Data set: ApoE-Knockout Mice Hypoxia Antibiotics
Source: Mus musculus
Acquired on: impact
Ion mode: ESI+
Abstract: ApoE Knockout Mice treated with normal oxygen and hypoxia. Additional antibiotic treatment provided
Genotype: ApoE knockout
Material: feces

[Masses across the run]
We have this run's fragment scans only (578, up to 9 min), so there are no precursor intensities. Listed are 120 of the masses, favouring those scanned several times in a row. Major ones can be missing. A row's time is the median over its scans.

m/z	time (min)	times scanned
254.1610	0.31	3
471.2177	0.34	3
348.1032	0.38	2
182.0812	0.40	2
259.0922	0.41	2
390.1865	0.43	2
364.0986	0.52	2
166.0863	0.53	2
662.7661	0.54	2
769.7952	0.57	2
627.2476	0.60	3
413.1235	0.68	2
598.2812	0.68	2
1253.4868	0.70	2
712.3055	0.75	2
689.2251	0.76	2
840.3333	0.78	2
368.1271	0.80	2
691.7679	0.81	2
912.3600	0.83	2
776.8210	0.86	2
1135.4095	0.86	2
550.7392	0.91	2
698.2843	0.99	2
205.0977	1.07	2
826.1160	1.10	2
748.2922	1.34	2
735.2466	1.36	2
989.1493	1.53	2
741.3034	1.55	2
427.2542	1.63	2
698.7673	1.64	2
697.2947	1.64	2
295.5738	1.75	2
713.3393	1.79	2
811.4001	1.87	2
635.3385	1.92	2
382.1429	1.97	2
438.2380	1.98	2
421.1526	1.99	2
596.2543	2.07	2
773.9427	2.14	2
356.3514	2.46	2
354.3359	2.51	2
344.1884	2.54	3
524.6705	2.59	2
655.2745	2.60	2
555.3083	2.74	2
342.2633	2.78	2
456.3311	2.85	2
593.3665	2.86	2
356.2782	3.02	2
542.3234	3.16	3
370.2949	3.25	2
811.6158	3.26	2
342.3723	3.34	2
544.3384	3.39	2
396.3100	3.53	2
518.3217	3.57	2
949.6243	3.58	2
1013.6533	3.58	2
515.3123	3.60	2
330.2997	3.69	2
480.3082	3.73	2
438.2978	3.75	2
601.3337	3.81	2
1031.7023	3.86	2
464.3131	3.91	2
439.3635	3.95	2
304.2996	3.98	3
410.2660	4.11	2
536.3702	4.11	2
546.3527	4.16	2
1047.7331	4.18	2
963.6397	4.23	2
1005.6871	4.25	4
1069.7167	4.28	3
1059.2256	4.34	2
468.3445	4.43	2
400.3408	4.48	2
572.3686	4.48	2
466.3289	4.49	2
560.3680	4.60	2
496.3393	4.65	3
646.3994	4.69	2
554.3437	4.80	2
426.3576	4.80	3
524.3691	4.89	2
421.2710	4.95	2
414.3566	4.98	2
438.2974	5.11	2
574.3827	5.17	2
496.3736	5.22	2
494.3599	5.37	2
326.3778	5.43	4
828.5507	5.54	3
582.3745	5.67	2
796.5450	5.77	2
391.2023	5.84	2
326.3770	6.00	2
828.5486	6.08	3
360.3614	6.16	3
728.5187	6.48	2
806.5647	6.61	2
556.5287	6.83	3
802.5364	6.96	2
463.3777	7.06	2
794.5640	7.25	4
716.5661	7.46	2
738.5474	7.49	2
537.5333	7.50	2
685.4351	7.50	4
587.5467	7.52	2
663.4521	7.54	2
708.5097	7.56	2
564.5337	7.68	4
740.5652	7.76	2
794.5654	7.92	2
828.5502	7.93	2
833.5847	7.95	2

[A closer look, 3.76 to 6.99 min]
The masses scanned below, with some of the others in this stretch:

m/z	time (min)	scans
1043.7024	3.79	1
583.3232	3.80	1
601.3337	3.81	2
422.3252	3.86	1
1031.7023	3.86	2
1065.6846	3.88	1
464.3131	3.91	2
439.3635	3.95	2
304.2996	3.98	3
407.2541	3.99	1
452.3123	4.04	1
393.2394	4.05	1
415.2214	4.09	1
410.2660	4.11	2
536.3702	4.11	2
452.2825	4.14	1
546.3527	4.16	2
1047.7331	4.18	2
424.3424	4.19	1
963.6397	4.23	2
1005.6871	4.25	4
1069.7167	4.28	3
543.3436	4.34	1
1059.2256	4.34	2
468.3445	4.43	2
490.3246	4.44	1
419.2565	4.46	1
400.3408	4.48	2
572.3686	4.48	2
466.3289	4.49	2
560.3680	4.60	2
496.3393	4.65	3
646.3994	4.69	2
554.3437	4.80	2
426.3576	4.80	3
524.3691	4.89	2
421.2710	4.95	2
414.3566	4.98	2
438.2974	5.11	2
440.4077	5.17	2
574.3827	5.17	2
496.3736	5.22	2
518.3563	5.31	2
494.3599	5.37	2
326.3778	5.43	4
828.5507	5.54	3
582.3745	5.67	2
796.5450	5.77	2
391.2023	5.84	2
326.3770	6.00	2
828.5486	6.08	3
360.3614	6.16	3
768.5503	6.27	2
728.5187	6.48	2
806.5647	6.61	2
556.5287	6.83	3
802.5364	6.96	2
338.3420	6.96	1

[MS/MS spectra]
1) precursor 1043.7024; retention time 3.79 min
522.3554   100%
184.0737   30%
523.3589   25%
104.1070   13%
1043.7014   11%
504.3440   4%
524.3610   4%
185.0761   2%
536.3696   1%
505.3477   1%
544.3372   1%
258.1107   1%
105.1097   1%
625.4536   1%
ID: Composition C52H105N2O14P2+; not identified further. Some main peaks are unassigned, so the spectrum may be mixed.

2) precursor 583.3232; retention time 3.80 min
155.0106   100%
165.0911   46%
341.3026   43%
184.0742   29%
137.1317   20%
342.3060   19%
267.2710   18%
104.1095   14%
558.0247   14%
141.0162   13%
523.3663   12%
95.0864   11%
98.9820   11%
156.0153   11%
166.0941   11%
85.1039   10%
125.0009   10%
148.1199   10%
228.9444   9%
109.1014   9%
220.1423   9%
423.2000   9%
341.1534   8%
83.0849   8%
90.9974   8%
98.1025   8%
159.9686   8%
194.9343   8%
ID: Best ion formula, uncertain: C32H48NaO8+. This scan alone may not settle the call.

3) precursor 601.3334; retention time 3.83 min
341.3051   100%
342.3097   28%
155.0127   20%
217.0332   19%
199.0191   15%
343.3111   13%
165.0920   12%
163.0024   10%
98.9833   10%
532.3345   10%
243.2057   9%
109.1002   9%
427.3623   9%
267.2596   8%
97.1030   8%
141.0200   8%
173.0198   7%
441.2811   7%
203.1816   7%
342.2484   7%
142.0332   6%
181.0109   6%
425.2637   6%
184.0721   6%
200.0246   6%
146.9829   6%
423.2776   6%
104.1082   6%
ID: Probably LPI 18:0, C27H53O12P, as [M+H]+. This scan alone may not settle the call.
Annotated peaks:
m/z 98.9833 H4O4P+
m/z 109.1002 C8H13+
m/z 217.0332 C8H9O7+
m/z 341.3051 C21H41O3+

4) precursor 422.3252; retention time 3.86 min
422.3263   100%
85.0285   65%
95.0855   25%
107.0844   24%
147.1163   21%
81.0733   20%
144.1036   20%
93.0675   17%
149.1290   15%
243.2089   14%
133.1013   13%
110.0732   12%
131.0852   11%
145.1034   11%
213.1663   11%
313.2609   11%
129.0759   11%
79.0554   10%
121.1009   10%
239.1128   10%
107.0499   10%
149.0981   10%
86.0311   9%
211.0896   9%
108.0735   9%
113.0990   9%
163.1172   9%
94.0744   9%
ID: Composition C25H44NO4+; not identified further.

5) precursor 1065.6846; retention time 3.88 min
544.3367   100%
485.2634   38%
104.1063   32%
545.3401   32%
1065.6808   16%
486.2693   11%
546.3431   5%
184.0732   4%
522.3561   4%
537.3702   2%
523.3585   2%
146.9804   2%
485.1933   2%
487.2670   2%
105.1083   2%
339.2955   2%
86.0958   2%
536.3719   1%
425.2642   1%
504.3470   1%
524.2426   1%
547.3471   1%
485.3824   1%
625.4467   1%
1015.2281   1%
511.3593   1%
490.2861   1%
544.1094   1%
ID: Composition C52H104N2NaO14P2+; not identified further. Some main peaks are unassigned, so the spectrum may be mixed.

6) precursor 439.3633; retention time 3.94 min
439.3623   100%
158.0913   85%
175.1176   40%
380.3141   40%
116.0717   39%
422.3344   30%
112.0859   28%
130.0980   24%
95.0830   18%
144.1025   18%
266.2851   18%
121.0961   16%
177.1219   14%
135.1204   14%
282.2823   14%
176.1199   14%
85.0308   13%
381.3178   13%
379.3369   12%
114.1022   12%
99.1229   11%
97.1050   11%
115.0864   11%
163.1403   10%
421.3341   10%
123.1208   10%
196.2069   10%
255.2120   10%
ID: A weak lead: FA 18:1 amide of arginine, C24H46N4O3, [M+H]+.

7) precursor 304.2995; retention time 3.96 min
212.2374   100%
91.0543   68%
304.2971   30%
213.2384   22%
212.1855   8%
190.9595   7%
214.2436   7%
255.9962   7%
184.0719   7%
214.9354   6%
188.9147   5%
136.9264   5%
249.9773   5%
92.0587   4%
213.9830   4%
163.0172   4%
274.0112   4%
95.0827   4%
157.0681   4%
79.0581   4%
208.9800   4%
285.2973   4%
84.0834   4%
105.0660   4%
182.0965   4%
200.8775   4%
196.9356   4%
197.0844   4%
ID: Composition C21H38N+; not identified further. This scan alone may not settle the call.
Annotated peaks:
m/z 91.0543 C7H7+
m/z 212.2374 C14H30N+ loss of C7H8
m/z 304.2971 C21H38N+ (precursor)

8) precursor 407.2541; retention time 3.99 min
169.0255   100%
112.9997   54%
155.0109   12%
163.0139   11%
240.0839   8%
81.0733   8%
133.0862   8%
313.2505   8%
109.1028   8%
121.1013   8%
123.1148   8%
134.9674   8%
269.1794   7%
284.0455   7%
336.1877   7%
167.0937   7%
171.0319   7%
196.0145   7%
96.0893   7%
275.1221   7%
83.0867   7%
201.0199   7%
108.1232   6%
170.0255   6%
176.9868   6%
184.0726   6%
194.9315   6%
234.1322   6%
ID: C20H40O6P+; most likely C20H39O6P as [M+H]+. No structure assigned. This scan alone may not settle the call.
Candidates, with the chance of each:
0.11 CCCCCCCCCCCCCCCC(=O)OCC1COP(=O)(OC)O1 as [M+H]+ (in silico)
0.06 CCCCCCCCCCCCCCCC(=O)OCC(O)COP(=O)(O)OC as [M+H-H2O]+
0.83 something else
Annotated peaks:
m/z 112.9997 CH6O4P+
m/z 121.1013 C9H13+
m/z 133.0862 C6H13O3+
m/z 155.0109 C3H8O5P+
m/z 169.0255 C4H10O5P+

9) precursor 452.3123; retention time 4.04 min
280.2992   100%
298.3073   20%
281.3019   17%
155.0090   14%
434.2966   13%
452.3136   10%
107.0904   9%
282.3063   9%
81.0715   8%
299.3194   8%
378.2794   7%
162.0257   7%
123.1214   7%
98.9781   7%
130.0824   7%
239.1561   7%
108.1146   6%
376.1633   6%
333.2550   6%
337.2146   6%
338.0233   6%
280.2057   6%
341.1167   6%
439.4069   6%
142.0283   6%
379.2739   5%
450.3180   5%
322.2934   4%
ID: Best ion formula, uncertain: C22H47NO6P+.
Annotated peaks:
m/z 280.2992 C19H38N+
m/z 333.2550 C18H38O3P+
m/z 337.2146 C16H34O5P+
m/z 452.3136 C22H47NO6P+ (precursor)

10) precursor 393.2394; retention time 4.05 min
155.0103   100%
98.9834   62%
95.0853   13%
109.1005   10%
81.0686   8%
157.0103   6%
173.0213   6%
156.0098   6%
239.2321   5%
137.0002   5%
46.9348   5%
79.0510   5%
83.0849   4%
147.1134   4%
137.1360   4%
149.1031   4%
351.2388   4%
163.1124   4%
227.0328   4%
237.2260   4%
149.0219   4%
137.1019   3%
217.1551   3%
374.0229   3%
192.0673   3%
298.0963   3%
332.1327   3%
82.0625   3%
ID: Composition C19H38O6P+; not identified further.
Annotated peaks:
m/z 83.0849 C6H11+
m/z 95.0853 C7H11+
m/z 98.9834 H4O4P+
m/z 109.1005 C8H13+
m/z 137.0002 C3H6O4P+
m/z 155.0103 C3H8O5P+
m/z 173.0213 C3H10O6P+

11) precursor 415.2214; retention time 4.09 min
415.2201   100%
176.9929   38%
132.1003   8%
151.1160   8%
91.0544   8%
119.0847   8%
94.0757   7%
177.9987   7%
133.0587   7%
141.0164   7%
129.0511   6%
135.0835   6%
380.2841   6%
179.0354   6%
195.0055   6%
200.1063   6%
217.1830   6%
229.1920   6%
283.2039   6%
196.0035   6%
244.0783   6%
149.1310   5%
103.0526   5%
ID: C19H37NaO6P+; most likely C19H37O6P as [M+Na]+. No structure assigned. Another ion of the same compound would help confirm this.
Annotated peaks:
m/z 91.0544 C7H7+
m/z 119.0847 C9H11+
m/z 129.0511 C4H10NaO3+
m/z 176.9929 C3H7NaO5P+
m/z 415.2201 C19H37NaO6P+ (precursor)

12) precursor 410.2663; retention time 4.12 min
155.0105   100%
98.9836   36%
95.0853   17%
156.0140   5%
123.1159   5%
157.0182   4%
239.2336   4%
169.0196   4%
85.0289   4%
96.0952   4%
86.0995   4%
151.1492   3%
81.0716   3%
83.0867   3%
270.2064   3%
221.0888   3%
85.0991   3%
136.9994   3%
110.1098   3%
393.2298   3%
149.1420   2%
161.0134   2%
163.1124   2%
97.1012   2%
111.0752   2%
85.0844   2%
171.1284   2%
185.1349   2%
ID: Comes out with scan 11, and the two masses fit one molecule, C19H37O6P, as [M+Na]+ there and [M+NH4]+ here. The ion is then C19H41NO6P+.
Annotated peaks:
m/z 95.0853 C7H11+
m/z 98.9836 H4O4P+
m/z 123.1159 C9H15+
m/z 155.0105 C3H8O5P+

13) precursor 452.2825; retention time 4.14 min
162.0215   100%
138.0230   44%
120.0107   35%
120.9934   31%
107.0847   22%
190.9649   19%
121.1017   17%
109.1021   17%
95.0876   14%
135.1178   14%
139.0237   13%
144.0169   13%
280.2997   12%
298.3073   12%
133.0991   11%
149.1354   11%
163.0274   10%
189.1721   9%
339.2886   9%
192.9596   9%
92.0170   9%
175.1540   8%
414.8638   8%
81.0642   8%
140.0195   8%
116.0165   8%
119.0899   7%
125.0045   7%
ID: Best ion formula, uncertain: C25H42NO4S+. This scan alone may not settle the call.

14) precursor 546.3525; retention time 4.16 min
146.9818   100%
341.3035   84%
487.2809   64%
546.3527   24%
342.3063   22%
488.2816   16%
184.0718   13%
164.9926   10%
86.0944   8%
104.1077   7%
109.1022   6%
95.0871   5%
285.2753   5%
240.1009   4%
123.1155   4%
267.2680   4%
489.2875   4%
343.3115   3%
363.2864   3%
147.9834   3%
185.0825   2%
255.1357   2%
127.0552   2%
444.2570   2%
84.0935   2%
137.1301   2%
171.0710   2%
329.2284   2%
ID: Probably LPC 18:0, C26H54NO7P, as [M+Na]+.
Annotated peaks:
m/z 104.1077 C5H14NO+
m/z 146.9818 C2H5NaO4P+
m/z 164.9926 C2H7NaO5P+
m/z 341.3035 C21H41O3+
m/z 487.2809 C23H45NaO7P+ loss of C3H9N
m/z 546.3527 C26H54NNaO7P+ (precursor)

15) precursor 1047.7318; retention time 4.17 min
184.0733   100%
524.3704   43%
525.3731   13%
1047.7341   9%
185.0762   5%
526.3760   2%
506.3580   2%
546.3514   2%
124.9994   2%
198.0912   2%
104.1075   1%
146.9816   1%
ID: Appears at about the same time as scan 14, and the two masses fit one molecule, C26H54NO7P, as [M+Na]+ there and [2M+H]+ here. So this ion is probably C52H109N2O14P2+.
Annotated peaks:
m/z 184.0733 C5H15NO4P+
m/z 1047.7341 C52H109N2O14P2+ (precursor)

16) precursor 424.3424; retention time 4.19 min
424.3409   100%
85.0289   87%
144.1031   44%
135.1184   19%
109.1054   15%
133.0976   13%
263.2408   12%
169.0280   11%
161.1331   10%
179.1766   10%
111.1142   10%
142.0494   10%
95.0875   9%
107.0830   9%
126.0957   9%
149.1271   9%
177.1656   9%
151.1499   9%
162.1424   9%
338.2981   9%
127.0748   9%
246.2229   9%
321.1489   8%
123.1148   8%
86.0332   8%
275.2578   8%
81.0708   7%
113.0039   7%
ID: Composition C25H46NO4+; not identified further.

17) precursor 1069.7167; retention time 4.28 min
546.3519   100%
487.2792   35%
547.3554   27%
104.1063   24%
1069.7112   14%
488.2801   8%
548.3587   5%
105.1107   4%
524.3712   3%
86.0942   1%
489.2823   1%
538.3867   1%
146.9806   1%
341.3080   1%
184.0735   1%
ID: Composition C52H108N2NaO14P2+; not identified further. Some main peaks are unassigned, so the spectrum may be mixed.

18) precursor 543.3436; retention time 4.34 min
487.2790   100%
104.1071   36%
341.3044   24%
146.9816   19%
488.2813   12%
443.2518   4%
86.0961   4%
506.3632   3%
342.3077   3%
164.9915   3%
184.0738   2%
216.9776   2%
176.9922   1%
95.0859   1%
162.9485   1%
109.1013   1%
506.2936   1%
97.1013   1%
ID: Best ion formula, uncertain: C27H53NaO7P+. Another ion of the same compound would help confirm this.
Annotated peaks:
m/z 146.9816 C2H5NaO4P+
m/z 341.3044 C21H41O3+
m/z 443.2518 C21H41NaO6P+
m/z 487.2790 C23H45NaO7P+ loss of C4H8

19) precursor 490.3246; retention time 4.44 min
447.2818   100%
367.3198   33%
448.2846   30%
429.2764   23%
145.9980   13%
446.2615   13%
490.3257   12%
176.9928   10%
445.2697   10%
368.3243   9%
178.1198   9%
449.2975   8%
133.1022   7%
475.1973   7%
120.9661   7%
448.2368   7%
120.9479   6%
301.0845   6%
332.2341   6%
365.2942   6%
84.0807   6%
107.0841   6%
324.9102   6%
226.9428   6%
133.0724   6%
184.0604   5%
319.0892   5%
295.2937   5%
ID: Best ion formula, uncertain: C23H50NNaO6P+.

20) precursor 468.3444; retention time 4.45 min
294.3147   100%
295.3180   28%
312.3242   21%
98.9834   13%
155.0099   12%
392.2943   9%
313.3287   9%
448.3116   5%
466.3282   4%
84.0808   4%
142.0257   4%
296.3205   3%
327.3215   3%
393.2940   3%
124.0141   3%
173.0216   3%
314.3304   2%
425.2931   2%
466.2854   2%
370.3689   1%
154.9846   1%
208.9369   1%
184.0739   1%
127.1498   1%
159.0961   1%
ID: Probably LPE O-18:0, C23H50NO6P, as [M+H]+.
Annotated peaks:
m/z 84.0808 C5H10N+
m/z 98.9834 H4O4P+
m/z 155.0099 C3H8O5P+
m/z 294.3147 C20H40N+
m/z 312.3242 C20H42NO+

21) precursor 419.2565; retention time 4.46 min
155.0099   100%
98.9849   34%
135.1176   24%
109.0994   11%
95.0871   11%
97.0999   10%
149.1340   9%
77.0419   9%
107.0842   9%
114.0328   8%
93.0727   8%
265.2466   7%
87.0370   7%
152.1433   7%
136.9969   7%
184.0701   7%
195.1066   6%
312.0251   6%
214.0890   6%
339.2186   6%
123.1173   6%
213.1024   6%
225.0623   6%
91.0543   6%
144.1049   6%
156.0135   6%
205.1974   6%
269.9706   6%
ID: Best ion formula, uncertain: C21H40O6P+.
Candidates for C21H39O6P [M+H]+, with the chance of each:
0.34 CPA(18:1(9Z)/0:0), CCCCCCCCC=CCCCCCCCC(=O)OCC1COP(=O)(O)O1
0.06 CPA(18:1(11Z)/0:0), CCCCCCC=CCCCCCCCCCC(=O)OCC1COP(=O)(O)O1
0.60 something else
Annotated peaks:
m/z 91.0543 C7H7+
m/z 98.9849 H4O4P+
m/z 123.1173 C9H15+
m/z 135.1176 C10H15+
m/z 155.0099 C3H8O5P+

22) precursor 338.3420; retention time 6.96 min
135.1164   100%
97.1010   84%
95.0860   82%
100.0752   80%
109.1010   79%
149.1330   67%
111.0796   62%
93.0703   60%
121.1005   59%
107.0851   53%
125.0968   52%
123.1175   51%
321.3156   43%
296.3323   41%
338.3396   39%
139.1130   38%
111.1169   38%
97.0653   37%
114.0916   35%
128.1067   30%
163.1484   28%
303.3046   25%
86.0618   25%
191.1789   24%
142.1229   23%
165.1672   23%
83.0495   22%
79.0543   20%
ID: [M+H]+ of C22H43NO. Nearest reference: FA 22:1 amide; the fit is partial.
Annotated peaks:
m/z 95.0860 C7H11+
m/z 97.1010 C7H13+
m/z 100.0752 C5H10NO+
m/z 107.0851 C8H11+
m/z 109.1010 C8H13+
m/z 111.1169 C8H15+
m/z 114.0916 C6H12NO+
m/z 121.1005 C9H13+
m/z 123.1175 C9H15+
m/z 125.0968 C8H13O+
m/z 128.1067 C7H14NO+
m/z 135.1164 C10H15+
m/z 142.1229 C8H16NO+
m/z 149.1330 C11H17+
m/z 163.1484 C12H19+
m/z 296.3323 C20H42N+ loss of C2H2O
m/z 303.3046 C22H39+ loss of H2O + NH3
m/z 321.3156 C22H41O+ loss of NH3
m/z 338.3396 C22H44NO+ (precursor)

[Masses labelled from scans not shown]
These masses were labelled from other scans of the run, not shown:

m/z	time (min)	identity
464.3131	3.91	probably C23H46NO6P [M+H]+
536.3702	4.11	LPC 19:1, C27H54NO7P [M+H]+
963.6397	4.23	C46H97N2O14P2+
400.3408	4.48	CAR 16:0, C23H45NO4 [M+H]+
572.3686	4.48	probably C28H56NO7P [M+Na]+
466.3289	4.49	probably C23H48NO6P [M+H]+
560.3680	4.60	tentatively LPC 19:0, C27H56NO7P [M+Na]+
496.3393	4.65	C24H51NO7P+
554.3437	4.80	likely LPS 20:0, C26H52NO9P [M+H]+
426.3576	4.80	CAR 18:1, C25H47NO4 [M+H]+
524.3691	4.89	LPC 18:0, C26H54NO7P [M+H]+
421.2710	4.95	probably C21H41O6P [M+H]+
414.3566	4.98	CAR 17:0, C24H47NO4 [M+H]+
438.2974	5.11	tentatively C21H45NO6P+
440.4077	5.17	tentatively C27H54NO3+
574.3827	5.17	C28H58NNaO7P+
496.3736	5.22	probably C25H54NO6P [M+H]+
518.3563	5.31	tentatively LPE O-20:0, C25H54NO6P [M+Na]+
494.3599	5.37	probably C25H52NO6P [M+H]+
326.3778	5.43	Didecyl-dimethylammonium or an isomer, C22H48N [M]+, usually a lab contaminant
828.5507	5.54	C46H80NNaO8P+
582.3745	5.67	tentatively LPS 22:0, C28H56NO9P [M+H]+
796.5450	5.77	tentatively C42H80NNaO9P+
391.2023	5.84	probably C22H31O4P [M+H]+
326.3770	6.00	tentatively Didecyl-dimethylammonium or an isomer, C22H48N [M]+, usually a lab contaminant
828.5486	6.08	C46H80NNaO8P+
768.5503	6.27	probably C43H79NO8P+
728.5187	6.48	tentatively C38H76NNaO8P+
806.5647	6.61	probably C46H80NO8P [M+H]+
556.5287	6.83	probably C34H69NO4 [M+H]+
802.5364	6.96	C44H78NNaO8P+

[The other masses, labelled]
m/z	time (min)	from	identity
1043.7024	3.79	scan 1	probably C52H105N2O14P2+ (the spectrum may be mixed)
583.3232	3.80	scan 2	tentatively C32H48NaO8+
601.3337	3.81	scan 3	likely LPI 18:0, C27H53O12P [M+H]+
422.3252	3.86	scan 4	probably C25H44NO4+
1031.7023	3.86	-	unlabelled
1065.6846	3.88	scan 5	probably C52H104N2NaO14P2+ (the spectrum may be mixed)
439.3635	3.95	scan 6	tentatively FA 18:1 amide of arginine, C24H46N4O3 [M+H]+
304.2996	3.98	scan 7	probably C21H38N+
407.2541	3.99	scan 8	probably C20H39O6P [M+H]+
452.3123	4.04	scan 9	tentatively C22H47NO6P+
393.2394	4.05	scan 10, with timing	probably [M+H]+ of the molecule that gives 415.2214 (C19H37O6P)
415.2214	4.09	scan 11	probably C19H37O6P [M+Na]+
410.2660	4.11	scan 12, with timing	probably [M+NH4]+ of the molecule that gives 415.2214 (C19H37O6P)
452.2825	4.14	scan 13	tentatively C25H42NO4S+
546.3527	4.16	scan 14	likely LPC 18:0, C26H54NO7P [M+Na]+
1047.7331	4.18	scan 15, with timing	probably [2M+H]+ of the molecule that gives 546.3527 (likely LPC 18:0)
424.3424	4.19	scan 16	probably C25H46NO4+
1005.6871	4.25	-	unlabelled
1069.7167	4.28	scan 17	probably C52H108N2NaO14P2+ (the spectrum may be mixed)
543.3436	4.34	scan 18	tentatively C27H53NaO7P+
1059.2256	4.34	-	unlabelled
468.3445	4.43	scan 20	likely LPE O-18:0, C23H50NO6P [M+H]+
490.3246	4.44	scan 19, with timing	probably [M+Na]+ of the molecule that gives 468.3445 (likely LPE O-18:0)
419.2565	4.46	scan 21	tentatively C21H40O6P+
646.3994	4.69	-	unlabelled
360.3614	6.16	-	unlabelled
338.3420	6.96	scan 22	tentatively FA 22:1 amide or an isomer, C22H43NO [M+H]+, usually a lab contaminant

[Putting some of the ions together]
- At 4.09 min, 3 masses probably come from one molecule, C19H37O6P: 415.2214 [M+Na]+, 393.2394 [M+H]+ and 410.2660 [M+NH4]+.
- At 4.16 min, 2 masses probably come from one molecule, likely LPC 18:0 (C26H54NO7P): 546.3527 [M+Na]+ and 1047.7331 [2M+H]+.
- At 4.43 min, 2 masses probably come from one molecule, likely LPE O-18:0 (C23H50NO6P): 468.3445 [M+H]+ and 490.3246 [M+Na]+.